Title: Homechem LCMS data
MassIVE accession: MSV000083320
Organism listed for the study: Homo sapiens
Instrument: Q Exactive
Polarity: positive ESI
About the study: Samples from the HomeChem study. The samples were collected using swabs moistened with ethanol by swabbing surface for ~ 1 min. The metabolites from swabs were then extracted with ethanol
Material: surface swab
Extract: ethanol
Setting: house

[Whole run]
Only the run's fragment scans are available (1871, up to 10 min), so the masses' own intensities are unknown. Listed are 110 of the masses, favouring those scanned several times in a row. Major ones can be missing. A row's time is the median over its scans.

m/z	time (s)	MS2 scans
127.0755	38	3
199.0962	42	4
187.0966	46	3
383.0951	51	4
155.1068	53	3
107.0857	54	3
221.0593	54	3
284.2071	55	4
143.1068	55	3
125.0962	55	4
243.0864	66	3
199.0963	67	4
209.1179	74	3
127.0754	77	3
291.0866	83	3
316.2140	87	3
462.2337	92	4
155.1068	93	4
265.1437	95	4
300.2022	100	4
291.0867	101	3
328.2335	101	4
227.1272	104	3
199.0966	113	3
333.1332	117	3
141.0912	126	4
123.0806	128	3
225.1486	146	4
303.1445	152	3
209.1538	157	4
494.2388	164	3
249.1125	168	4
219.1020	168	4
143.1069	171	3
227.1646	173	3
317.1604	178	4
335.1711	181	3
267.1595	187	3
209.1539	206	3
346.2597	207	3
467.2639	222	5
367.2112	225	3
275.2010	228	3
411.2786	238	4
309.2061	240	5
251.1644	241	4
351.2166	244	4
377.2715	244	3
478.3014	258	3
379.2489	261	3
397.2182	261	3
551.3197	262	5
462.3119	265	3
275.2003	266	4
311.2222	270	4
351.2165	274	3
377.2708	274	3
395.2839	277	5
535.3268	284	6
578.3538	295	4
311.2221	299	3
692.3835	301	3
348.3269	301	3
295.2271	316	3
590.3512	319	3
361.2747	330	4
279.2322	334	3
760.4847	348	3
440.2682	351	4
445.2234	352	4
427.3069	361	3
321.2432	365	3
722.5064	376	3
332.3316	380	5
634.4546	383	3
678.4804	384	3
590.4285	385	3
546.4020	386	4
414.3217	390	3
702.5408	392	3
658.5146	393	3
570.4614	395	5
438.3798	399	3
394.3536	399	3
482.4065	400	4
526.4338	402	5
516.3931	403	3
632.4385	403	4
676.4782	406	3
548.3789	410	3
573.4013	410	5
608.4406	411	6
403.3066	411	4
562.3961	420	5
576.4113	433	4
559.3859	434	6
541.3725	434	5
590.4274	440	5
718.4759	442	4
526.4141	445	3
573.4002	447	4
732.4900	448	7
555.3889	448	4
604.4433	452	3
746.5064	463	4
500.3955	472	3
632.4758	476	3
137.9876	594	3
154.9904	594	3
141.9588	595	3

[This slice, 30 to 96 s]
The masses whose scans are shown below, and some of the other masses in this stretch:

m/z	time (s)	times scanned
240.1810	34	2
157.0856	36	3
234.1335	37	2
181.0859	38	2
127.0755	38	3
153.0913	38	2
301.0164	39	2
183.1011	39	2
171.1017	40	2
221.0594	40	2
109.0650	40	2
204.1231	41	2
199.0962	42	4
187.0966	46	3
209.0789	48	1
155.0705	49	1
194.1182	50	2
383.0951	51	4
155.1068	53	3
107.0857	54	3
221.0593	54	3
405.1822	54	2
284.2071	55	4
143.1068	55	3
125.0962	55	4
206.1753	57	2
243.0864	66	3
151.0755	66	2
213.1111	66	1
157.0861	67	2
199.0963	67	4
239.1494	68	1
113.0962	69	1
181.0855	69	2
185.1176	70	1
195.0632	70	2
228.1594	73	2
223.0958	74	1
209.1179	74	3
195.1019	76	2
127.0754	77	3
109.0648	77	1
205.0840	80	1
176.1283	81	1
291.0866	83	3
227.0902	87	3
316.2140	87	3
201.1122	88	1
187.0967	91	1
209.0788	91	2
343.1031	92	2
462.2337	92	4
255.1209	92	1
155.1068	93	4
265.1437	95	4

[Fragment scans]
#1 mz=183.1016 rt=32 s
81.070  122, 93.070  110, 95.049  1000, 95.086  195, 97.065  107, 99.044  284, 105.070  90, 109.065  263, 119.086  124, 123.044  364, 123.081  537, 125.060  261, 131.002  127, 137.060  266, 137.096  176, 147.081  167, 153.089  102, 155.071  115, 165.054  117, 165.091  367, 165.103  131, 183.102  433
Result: Likely formula C10H14O3 ([M+H]+, ion C10H15O3+).
Peak formulas, by exact mass: 183.102 C10H15O3+ precursor; 165.091 C10H13O2+ (H2O lost); 155.071 C8H11O3+ (C2H4 lost); 147.081 C10H11O+ (2 H2O lost); 137.096 C9H13O+ (CH2O2 lost); 137.060 C8H9O2+ (C2H6O lost); 125.060 C7H9O2+ (C3H6O lost); 123.044 C7H7O2+ (C3H8O lost); 119.086 C9H11+ (CH2O2 + H2O lost); 109.065 C7H9O+ (C3H6O2 lost); 105.070 C8H9+ (C2H6O3 lost); 99.044 C5H7O2+ (C5H8O lost); 97.065 C6H9O+ (C4H6O2 lost); 95.086 C7H11+ (C3H4O3 lost); 95.049 C6H7O+ (C4H8O2 lost); 93.070 C7H9+ (C3H6O3 lost); 81.070 C6H9+

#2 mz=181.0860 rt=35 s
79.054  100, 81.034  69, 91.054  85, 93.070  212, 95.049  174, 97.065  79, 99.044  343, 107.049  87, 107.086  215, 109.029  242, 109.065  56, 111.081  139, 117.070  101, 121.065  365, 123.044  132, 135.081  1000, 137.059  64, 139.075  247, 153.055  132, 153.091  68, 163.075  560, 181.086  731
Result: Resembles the [M+H-H2O]+ spectrum of 3,4-dihydroxyphenylglycol (OCC(O)c1ccc(O)c(O)c1, m/z 153.0546); the precursor differs by +C2H4. (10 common, 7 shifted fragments) Ion formula C10H13O3+. Treat the relationship as a lead only.
Peak formulas, by exact mass: 181.086 C10H13O3+ precursor; 163.075 C10H11O2+ (H2O lost); 153.091 C9H13O2+ (CO lost); 153.055 C8H9O3+ (C2H4 lost); 139.075 C8H11O2+ (C2H2O lost); 137.059 C8H9O2+ (C2H4O lost); 123.044 C7H7O2+ (C3H6O lost); 121.065 C8H9O+ (C2H4O2 lost); 111.081 C7H11O+ (C3H2O2 lost); 109.029 C6H5O2+ (C4H8O lost); 107.086 C8H11+ (C2H2O3 lost); 107.049 C7H7O+ (C3H6O2 lost); 97.065 C6H9O+ (C4H4O2 lost); 95.049 C6H7O+ (C4H6O2 lost); 93.070 C7H9+ (C3H4O3 lost); 79.054 C6H7+

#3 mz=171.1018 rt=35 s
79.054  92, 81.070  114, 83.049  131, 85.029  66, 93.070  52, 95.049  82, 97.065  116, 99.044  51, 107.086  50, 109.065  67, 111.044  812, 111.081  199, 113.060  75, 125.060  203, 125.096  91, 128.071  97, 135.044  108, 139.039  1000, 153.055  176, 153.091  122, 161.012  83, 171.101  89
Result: Likely formula C9H14O3 ([M+H]+, ion C9H15O3+).
Peak formulas, by exact mass: 171.101 C9H15O3+ precursor; 153.091 C9H13O2+ (H2O lost); 125.060 C7H9O2+ (C2H6O lost); 113.060 C6H9O2+ (C3H6O lost); 111.081 C7H11O+ (C2H4O2 lost); 111.044 C6H7O2+ (C3H8O lost); 109.065 C7H9O+ (C2H6O2 lost); 107.086 C8H11+ (CH2O2 + H2O lost); 99.044 C5H7O2+ (C4H8O lost); 97.065 C6H9O+ (C3H6O2 lost); 95.049 C6H7O+ (C3H8O2 lost); 93.070 C7H9+ (C2H6O3 lost); 85.029 C4H5O2+ (C5H10O lost); 83.049 C5H7O+ (C4H8O2 lost); 81.070 C6H9+ (C3H6O3 lost); 79.054 C6H7+ (C3H8O3 lost)

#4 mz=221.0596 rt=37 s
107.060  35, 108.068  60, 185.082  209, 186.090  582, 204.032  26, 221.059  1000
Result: Likely formula C10H9ClN4 ([M+H]+, ion C10H10ClN4+).
Ranked candidates for C10H9ClN4 [M+H]+: 29% 4-N-(6-chloropyridazin-3-yl)benzene-1,4-diamine, Nc1ccc(Nc2ccc(Cl)nn2)cc1; 4% 4-N-(5-chloropyrimidin-2-yl)benzene-1,4-diamine, Nc1ccc(Nc2ncc(Cl)cn2)cc1; 3% Nc1ccc(Nc2nccc(Cl)n2)cc1 (in silico); 64% something else
Peak formulas, by exact mass: 221.059 C10H10ClN4+ precursor; 204.032 C10H7ClN3+ (NH3 lost); 186.090 C10H10N4+•; 185.082 C10H9N4+ (HCl lost); 108.068 C6H8N2+•; 107.060 C6H7N2+

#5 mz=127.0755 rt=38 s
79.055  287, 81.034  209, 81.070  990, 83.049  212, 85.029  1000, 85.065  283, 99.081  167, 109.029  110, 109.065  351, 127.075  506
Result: Composition C7H11O2+; not identified further.
Peak formulas, by exact mass: 127.075 C7H11O2+ precursor; 109.065 C7H9O+ (H2O lost); 99.081 C6H11O+ (CO lost); 85.065 C5H9O+ (C2H2O lost); 85.029 C4H5O2+ (C3H6 lost); 83.049 C5H7O+ (C2H4O lost); 81.070 C6H9+ (CH2O2 lost); 81.034 C5H5O+ (C2H6O lost); 79.055 C6H7+ (CH4O2 lost)

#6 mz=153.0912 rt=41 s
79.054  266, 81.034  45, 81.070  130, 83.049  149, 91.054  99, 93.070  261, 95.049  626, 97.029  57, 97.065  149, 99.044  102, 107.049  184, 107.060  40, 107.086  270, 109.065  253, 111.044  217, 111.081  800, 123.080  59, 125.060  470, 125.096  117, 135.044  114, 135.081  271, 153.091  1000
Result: Composition C9H13O2+; not identified further.
Peak formulas, by exact mass: 153.091 C9H13O2+ precursor; 125.060 C7H9O2+ (C2H4 lost); 111.081 C7H11O+ (C2H2O lost); 111.044 C6H7O2+ (C3H6 lost); 109.065 C7H9O+ (C2H4O lost); 107.086 C8H11+ (CH2O2 lost); 107.049 C7H7O+ (C2H6O lost); 99.044 C5H7O2+ (C4H6 lost); 97.065 C6H9O+ (C3H4O lost); 97.029 C5H5O2+ (C4H8 lost); 95.049 C6H7O+ (C3H6O lost); 93.070 C7H9+ (C2H4O2 lost); 91.054 C7H7+ (C2H6O2 lost); 83.049 C5H7O+ (C4H6O lost); 81.070 C6H9+ (C3H4O2 lost); 81.034 C5H5O+ (C4H8O lost); 79.054 C6H7+ (C3H6O2 lost)

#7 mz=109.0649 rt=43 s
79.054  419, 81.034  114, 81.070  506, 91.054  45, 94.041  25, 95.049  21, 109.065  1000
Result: Composition C7H9O+; not identified further.
Peak formulas, by exact mass: 109.065 C7H9O+ precursor; 95.049 C6H7O+ (CH2 lost); 91.054 C7H7+ (H2O lost); 81.070 C6H9+ (CO lost); 81.034 C5H5O+ (C2H4 lost); 79.054 C6H7+ (CH2O lost)

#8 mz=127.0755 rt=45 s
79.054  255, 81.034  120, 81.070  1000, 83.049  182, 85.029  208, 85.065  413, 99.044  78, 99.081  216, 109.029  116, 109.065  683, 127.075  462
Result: Composition C7H11O2+; not identified further.
Peak formulas, by exact mass: 127.075 C7H11O2+ precursor; 109.065 C7H9O+ (H2O lost); 99.081 C6H11O+ (CO lost); 99.044 C5H7O2+ (C2H4 lost); 85.065 C5H9O+ (C2H2O lost); 85.029 C4H5O2+ (C3H6 lost); 83.049 C5H7O+ (C2H4O lost); 81.070 C6H9+ (CH2O2 lost); 81.034 C5H5O+ (C2H6O lost); 79.054 C6H7+ (CH4O2 lost)

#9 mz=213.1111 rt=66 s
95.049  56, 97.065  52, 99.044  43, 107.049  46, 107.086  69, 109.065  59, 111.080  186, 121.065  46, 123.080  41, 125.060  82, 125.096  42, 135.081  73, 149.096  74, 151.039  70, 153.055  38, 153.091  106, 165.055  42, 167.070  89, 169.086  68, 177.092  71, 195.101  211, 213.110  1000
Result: Mass differences fit H2O to 195.101, C2H6O to 167.070. Low-mass fragments fit 153.091 C9H13O2+, 153.055 C8H9O3+, 125.060 C7H9O2+, 121.065 C8H9O+, 111.080 C7H11O+, 109.065 C7H9O+, 107.086 C8H11+, 107.049 C7H7O+, 99.044 C5H7O2+, 97.065 C6H9O+, 95.049 C6H7O+. No confident formula. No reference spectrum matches.

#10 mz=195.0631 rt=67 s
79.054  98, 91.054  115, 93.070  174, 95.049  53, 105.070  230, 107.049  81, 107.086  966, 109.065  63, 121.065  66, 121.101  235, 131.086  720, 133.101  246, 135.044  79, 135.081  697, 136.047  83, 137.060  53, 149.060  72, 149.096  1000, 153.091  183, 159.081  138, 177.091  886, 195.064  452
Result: Best ion formula, uncertain: C8H12NaO4+.

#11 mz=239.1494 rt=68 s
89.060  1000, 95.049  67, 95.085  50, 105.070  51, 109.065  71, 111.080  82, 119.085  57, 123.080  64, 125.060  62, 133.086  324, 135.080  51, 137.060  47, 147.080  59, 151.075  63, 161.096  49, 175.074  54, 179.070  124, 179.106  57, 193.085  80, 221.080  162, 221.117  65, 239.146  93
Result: Likely pentaethylene glycol, OCCOCCOCCOCCOCCO (C10H22O6, [M+H]+). Class: Organooxygen compounds.
Ranked candidates for C10H22O6 [M+H]+: 84% pentaethylene glycol, OCCOCCOCCOCCOCCO; 16% something else
Peak formulas, by exact mass: 151.075 C9H11O2+; 137.060 C8H9O2+; 125.060 C7H9O2+; 119.085 C9H11+; 111.080 C7H11O+; 109.065 C7H9O+; 105.070 C8H9+; 95.085 C7H11+; 95.049 C6H7O+; 89.060 C4H9O2+ (piece *CCOCCO)

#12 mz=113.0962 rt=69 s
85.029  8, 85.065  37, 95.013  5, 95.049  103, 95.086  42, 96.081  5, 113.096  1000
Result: Likely formula C7H12O ([M+H]+, ion C7H13O+).

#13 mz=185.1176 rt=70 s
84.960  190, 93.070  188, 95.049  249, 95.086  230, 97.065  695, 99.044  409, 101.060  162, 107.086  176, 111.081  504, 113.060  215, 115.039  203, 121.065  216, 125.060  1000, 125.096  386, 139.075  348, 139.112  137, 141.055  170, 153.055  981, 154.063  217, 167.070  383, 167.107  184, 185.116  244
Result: Likely formula C10H16O3 ([M+H]+, ion C10H17O3+).
Peak formulas, by exact mass: 185.116 C10H17O3+ precursor; 167.107 C10H15O2+ (H2O lost); 141.055 C7H9O3+ (C3H8 lost); 139.112 C9H15O+ (CH2O2 lost); 139.075 C8H11O2+ (C2H6O lost); 125.060 C7H9O2+ (C3H8O lost); 121.065 C8H9O+; 115.039 C5H7O3+ (C5H10 lost); 113.060 C6H9O2+ (C4H8O lost); 111.081 C7H11O+ (C3H6O2 lost); 107.086 C8H11+ (C2H6O3 lost); 101.060 C5H9O2+ (C5H8O lost); 99.044 C5H7O2+ (C5H10O lost); 97.065 C6H9O+ (C4H8O2 lost); 95.086 C7H11+ (C3H6O3 lost); 95.049 C6H7O+ (C4H10O2 lost); 93.070 C7H9+ (C3H8O3 lost)

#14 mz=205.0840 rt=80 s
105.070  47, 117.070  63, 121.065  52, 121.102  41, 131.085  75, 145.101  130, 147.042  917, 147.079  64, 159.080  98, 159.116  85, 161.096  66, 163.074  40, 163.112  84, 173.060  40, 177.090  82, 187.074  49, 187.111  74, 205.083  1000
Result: Best ion formula, uncertain: C10H14NaO3+.
Ranked candidates for C10H14O3 [M+Na]+: 9% 2,2,6-trimethyl-7,7a-dihydro-3aH-1,3-benzodioxol-4-one, CC1=CC(=O)C2OC(C)(C)OC2C1; 7% 2,2-dimethyl-4,4a,8,8a-tetrahydro-1,3-benzodioxin-5-one, CC1(C)OCC2C(=O)C=CCC2O1; 6% 5-[(4S)-2,2-dimethyl-1,3-dioxolan-4-yl]penta-2,4-dienal, CC1(C)OCC(C=CC=CC=O)O1; 4% 2,2,3a-trimethyl-4,7a-dihydro-1,3-benzodioxol-5-one, CC1(C)OC2C=CC(=O)CC2(C)O1; 3% 2,2,7a-trimethyl-3a,4-dihydro-1,3-benzodioxol-5-one, CC1(C)OC2CC(=O)C=CC2(C)O1; 71% something else
Peak formulas, by exact mass: 205.083 C10H14NaO3+ precursor; 147.042 C7H8NaO2+ (C3H6O lost); 131.085 C10H11+; 121.065 C8H9O+ (C2H5NaO2 lost); 117.070 C9H9+; 105.070 C8H9+

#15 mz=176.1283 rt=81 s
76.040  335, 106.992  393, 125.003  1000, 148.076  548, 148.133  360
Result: Likely formula C8H17NO3 ([M+H]+, ion C8H18NO3+).

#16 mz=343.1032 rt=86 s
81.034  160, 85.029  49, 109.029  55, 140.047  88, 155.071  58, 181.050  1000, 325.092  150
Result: Tentatively COc1cc(C(=O)OCC2OC(O)C(O)C(O)C2O)cc(OC)c1O or a related isomer (C15H20O10, [M+H-H2O]+). Class: Tannins.
Peak formulas, by exact mass: 325.092 C15H17O8+ (H2O lost); 181.050 C9H9O4+; 155.071 C8H11O3+; 109.029 C6H5O2+; 85.029 C4H5O2+; 81.034 C5H5O+

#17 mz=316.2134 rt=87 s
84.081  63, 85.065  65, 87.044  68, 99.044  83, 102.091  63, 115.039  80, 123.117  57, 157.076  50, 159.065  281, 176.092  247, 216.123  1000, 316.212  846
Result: [M+H]+ of C16H29NO5; best candidate, uncertain: COC(=O)CCC(=O)OCCN1C(C)(C)CC(O)CC1(C)C.
Ranked candidates for C16H29NO5 [M+H]+: 66% COC(=O)CCC(=O)OCCN1C(C)(C)CC(O)CC1(C)C; 6% C=C(CC(=O)OC)OOCCN1C(C)(C)CC(O)CC1(C)C; 3% COC(=O)CCC(=O)OCCN1C(C)(C)CCC(O)C1(C)C; 25% something else
Peak formulas, by exact mass: 316.212 C16H30NO5+ precursor; 216.123 C10H18NO4+; 176.092 C7H14NO4+; 159.065 C7H11O4+; 123.117 C9H15+; 115.039 C5H7O3+; 102.091 C5H12NO+; 99.044 C5H7O2+; 87.044 C4H7O2+; 85.065 C5H9O+; 84.081 C5H10N+

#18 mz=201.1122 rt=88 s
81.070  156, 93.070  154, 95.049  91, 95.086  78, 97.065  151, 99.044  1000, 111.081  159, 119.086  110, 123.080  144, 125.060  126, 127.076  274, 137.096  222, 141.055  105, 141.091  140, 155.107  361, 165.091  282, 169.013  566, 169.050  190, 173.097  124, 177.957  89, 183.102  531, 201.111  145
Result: Likely formula C10H16O4 ([M+H]+, ion C10H17O4+).
Ranked candidates for C10H16O4 [M+H]+: 31% 6,9-dioxo-decanoic acid, CC(=O)CCC(=O)CCCCC(=O)O; 69% something else
Peak formulas, by exact mass: 201.111 C10H17O4+ precursor; 183.102 C10H15O3+ (H2O lost); 165.091 C10H13O2+ (2 H2O lost); 155.107 C9H15O2+ (CH2O2 lost); 141.091 C8H13O2+ (C2H4O2 lost); 141.055 C7H9O3+ (C3H8O lost); 137.096 C9H13O+ (CH2O2 + H2O lost); 127.076 C7H11O2+ (C3H6O2 lost); 125.060 C7H9O2+ (C3H8O2 lost); 119.086 C9H11+; 111.081 C7H11O+ (C3H6O3 lost); 99.044 C5H7O2+; 97.065 C6H9O+; 95.086 C7H11+; 95.049 C6H7O+; 93.070 C7H9+; 81.070 C6H9+

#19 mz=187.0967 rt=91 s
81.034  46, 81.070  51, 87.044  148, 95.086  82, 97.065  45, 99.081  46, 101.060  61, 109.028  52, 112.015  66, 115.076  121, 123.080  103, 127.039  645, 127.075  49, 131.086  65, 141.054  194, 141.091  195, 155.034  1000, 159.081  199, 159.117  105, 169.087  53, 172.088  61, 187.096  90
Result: Likely formula C9H14O4 ([M+H]+, ion C9H15O4+).
Peak formulas, by exact mass: 187.096 C9H15O4+ precursor; 169.087 C9H13O3+ (H2O lost); 141.091 C8H13O2+ (CH2O2 lost); 141.054 C7H9O3+ (C2H6O lost); 127.075 C7H11O2+ (C2H4O2 lost); 127.039 C6H7O3+ (C3H8O lost); 115.076 C6H11O2+ (C3H4O2 lost); 109.028 C6H5O2+; 101.060 C5H9O2+ (C4H6O2 lost); 99.081 C6H11O+ (C3H4O3 lost); 97.065 C6H9O+ (C3H6O3 lost); 95.086 C7H11+ (C2H4O4 lost); 87.044 C4H7O2+; 81.070 C6H9+; 81.034 C5H5O+

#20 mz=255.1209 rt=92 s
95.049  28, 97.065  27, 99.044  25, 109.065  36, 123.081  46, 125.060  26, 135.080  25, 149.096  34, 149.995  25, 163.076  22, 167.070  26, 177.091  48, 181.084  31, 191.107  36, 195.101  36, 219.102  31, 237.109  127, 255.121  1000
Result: Best ion formula, uncertain: C11H20NaO5+. A better scan would help confirm this.
Peak formulas, by exact mass: 255.121 C11H20NaO5+ precursor; 237.109 C11H18NaO4+ (H2O lost); 181.084 C8H14NaO3+ (C3H6O2 lost); 177.091 C11H13O2+; 167.070 C9H11O3+; 163.076 C10H11O2+; 125.060 C7H9O2+; 109.065 C7H9O+; 99.044 C5H7O2+; 97.065 C6H9O+; 95.049 C6H7O+

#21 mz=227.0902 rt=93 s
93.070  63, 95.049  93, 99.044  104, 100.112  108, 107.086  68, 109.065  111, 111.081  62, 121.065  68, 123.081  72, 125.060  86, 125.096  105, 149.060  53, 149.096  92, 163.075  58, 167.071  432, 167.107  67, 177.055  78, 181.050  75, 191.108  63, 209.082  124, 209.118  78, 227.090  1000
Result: Mass differences fit CH2O2 + H2O to 163.075. Low-mass fragments fit 167.107 C10H15O2+, 167.071 C9H11O3+, 125.060 C7H9O2+, 121.065 C8H9O+, 111.081 C7H11O+, 109.065 C7H9O+, 107.086 C8H11+, 99.044 C5H7O2+, 95.049 C6H7O+, 93.070 C7H9+. No confident formula. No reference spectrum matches.

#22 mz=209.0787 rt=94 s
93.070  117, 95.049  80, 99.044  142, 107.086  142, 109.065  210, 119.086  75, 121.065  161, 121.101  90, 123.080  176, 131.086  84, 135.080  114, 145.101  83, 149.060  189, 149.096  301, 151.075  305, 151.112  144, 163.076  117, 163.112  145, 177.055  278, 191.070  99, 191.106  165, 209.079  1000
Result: Elutes with scan 19, and the two masses fit one molecule, C9H14O4, as [M+H]+ there and [M+Na]+ here. Going by this scan only: Low-mass fragments fit 109.065 C7H9O+, 107.086 C8H11+, 99.044 C5H7O2+, 95.049 C6H7O+, 93.070 C7H9+. No confident formula. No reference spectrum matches.

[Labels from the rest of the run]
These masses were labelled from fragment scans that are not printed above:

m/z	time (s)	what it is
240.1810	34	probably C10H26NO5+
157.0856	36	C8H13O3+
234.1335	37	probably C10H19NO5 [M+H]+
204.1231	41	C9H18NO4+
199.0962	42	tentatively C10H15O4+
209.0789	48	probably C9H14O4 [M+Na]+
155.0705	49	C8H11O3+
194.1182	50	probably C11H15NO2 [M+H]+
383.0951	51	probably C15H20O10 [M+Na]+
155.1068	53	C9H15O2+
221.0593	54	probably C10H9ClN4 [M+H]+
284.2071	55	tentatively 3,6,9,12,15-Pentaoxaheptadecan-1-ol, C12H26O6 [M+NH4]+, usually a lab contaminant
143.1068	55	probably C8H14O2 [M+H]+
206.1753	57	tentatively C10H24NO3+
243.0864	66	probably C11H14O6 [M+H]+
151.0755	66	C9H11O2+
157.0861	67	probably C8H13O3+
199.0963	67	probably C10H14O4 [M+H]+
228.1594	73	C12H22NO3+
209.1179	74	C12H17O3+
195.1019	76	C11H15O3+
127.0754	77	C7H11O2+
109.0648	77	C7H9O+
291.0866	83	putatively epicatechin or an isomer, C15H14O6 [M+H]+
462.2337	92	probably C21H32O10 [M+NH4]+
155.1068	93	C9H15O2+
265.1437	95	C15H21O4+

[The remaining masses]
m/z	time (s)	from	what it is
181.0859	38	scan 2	C10H13O3+
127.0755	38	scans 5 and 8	C7H11O2+
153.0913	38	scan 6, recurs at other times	C9H13O2+ (perhaps background, or a peak's tail)
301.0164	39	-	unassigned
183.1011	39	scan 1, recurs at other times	probably C10H14O3 [M+H]+ (perhaps background, or a peak's tail)
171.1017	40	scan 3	probably C9H14O3 [M+H]+
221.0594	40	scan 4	probably C10H9ClN4 [M+H]+
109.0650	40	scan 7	C7H9O+
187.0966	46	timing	probably [M+H]+ of the molecule that gives 209.0789 (C9H14O4)
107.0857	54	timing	probably [M+H-2H2O]+ of the molecule that gives 143.1068 (C8H14O2)
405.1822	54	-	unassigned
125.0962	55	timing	probably [M+H-H2O]+ of the molecule that gives 143.1068 (C8H14O2)
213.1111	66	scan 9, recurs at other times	unassigned (perhaps background, or a peak's tail)
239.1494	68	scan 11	likely pentaethylene glycol, C10H22O6 [M+H]+, usually a lab contaminant
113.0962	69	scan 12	probably C7H12O [M+H]+
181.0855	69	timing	probably [M+H-H2O]+ of the molecule that gives 199.0963 (C10H14O4)
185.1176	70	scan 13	probably C10H16O3 [M+H]+
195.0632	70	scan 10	tentatively C8H12NaO4+
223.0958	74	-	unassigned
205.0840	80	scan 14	tentatively C10H14NaO3+
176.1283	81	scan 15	probably C8H17NO3 [M+H]+
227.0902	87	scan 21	unassigned
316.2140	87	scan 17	tentatively COC(=O)CCC(=O)OCCN1C(C)(C)CC(O)CC1(C)C, C16H29NO5 [M+H]+, usually a lab contaminant
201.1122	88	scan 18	probably C10H16O4 [M+H]+
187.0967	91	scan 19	probably C9H14O4 [M+H]+
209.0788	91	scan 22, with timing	probably [M+Na]+ of the molecule that gives 187.0967 (C9H14O4)
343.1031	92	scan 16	tentatively COc1cc(C(=O)OCC2OC(O)C(O)C(O)C2O)cc(OC)c1O or an isomer, C15H20O10 [M+H-H2O]+
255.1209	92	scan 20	tentatively C11H20NaO5+

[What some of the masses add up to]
- At 48 s, 2 masses probably come from one molecule, C9H14O4: 209.0789 [M+Na]+ and 187.0966 [M+H]+.
- At 55 s, 3 masses probably come from one molecule, C8H14O2: 143.1068 [M+H]+, 125.0962 [M+H-H2O]+ and 107.0857 [M+H-2H2O]+.
- At 67 s, 2 masses probably come from one molecule, C10H14O4: 199.0963 [M+H]+ and 181.0855 [M+H-H2O]+.
- At 91 s, 2 masses probably come from one molecule, C9H14O4: 187.0967 [M+H]+ and 209.0788 [M+Na]+.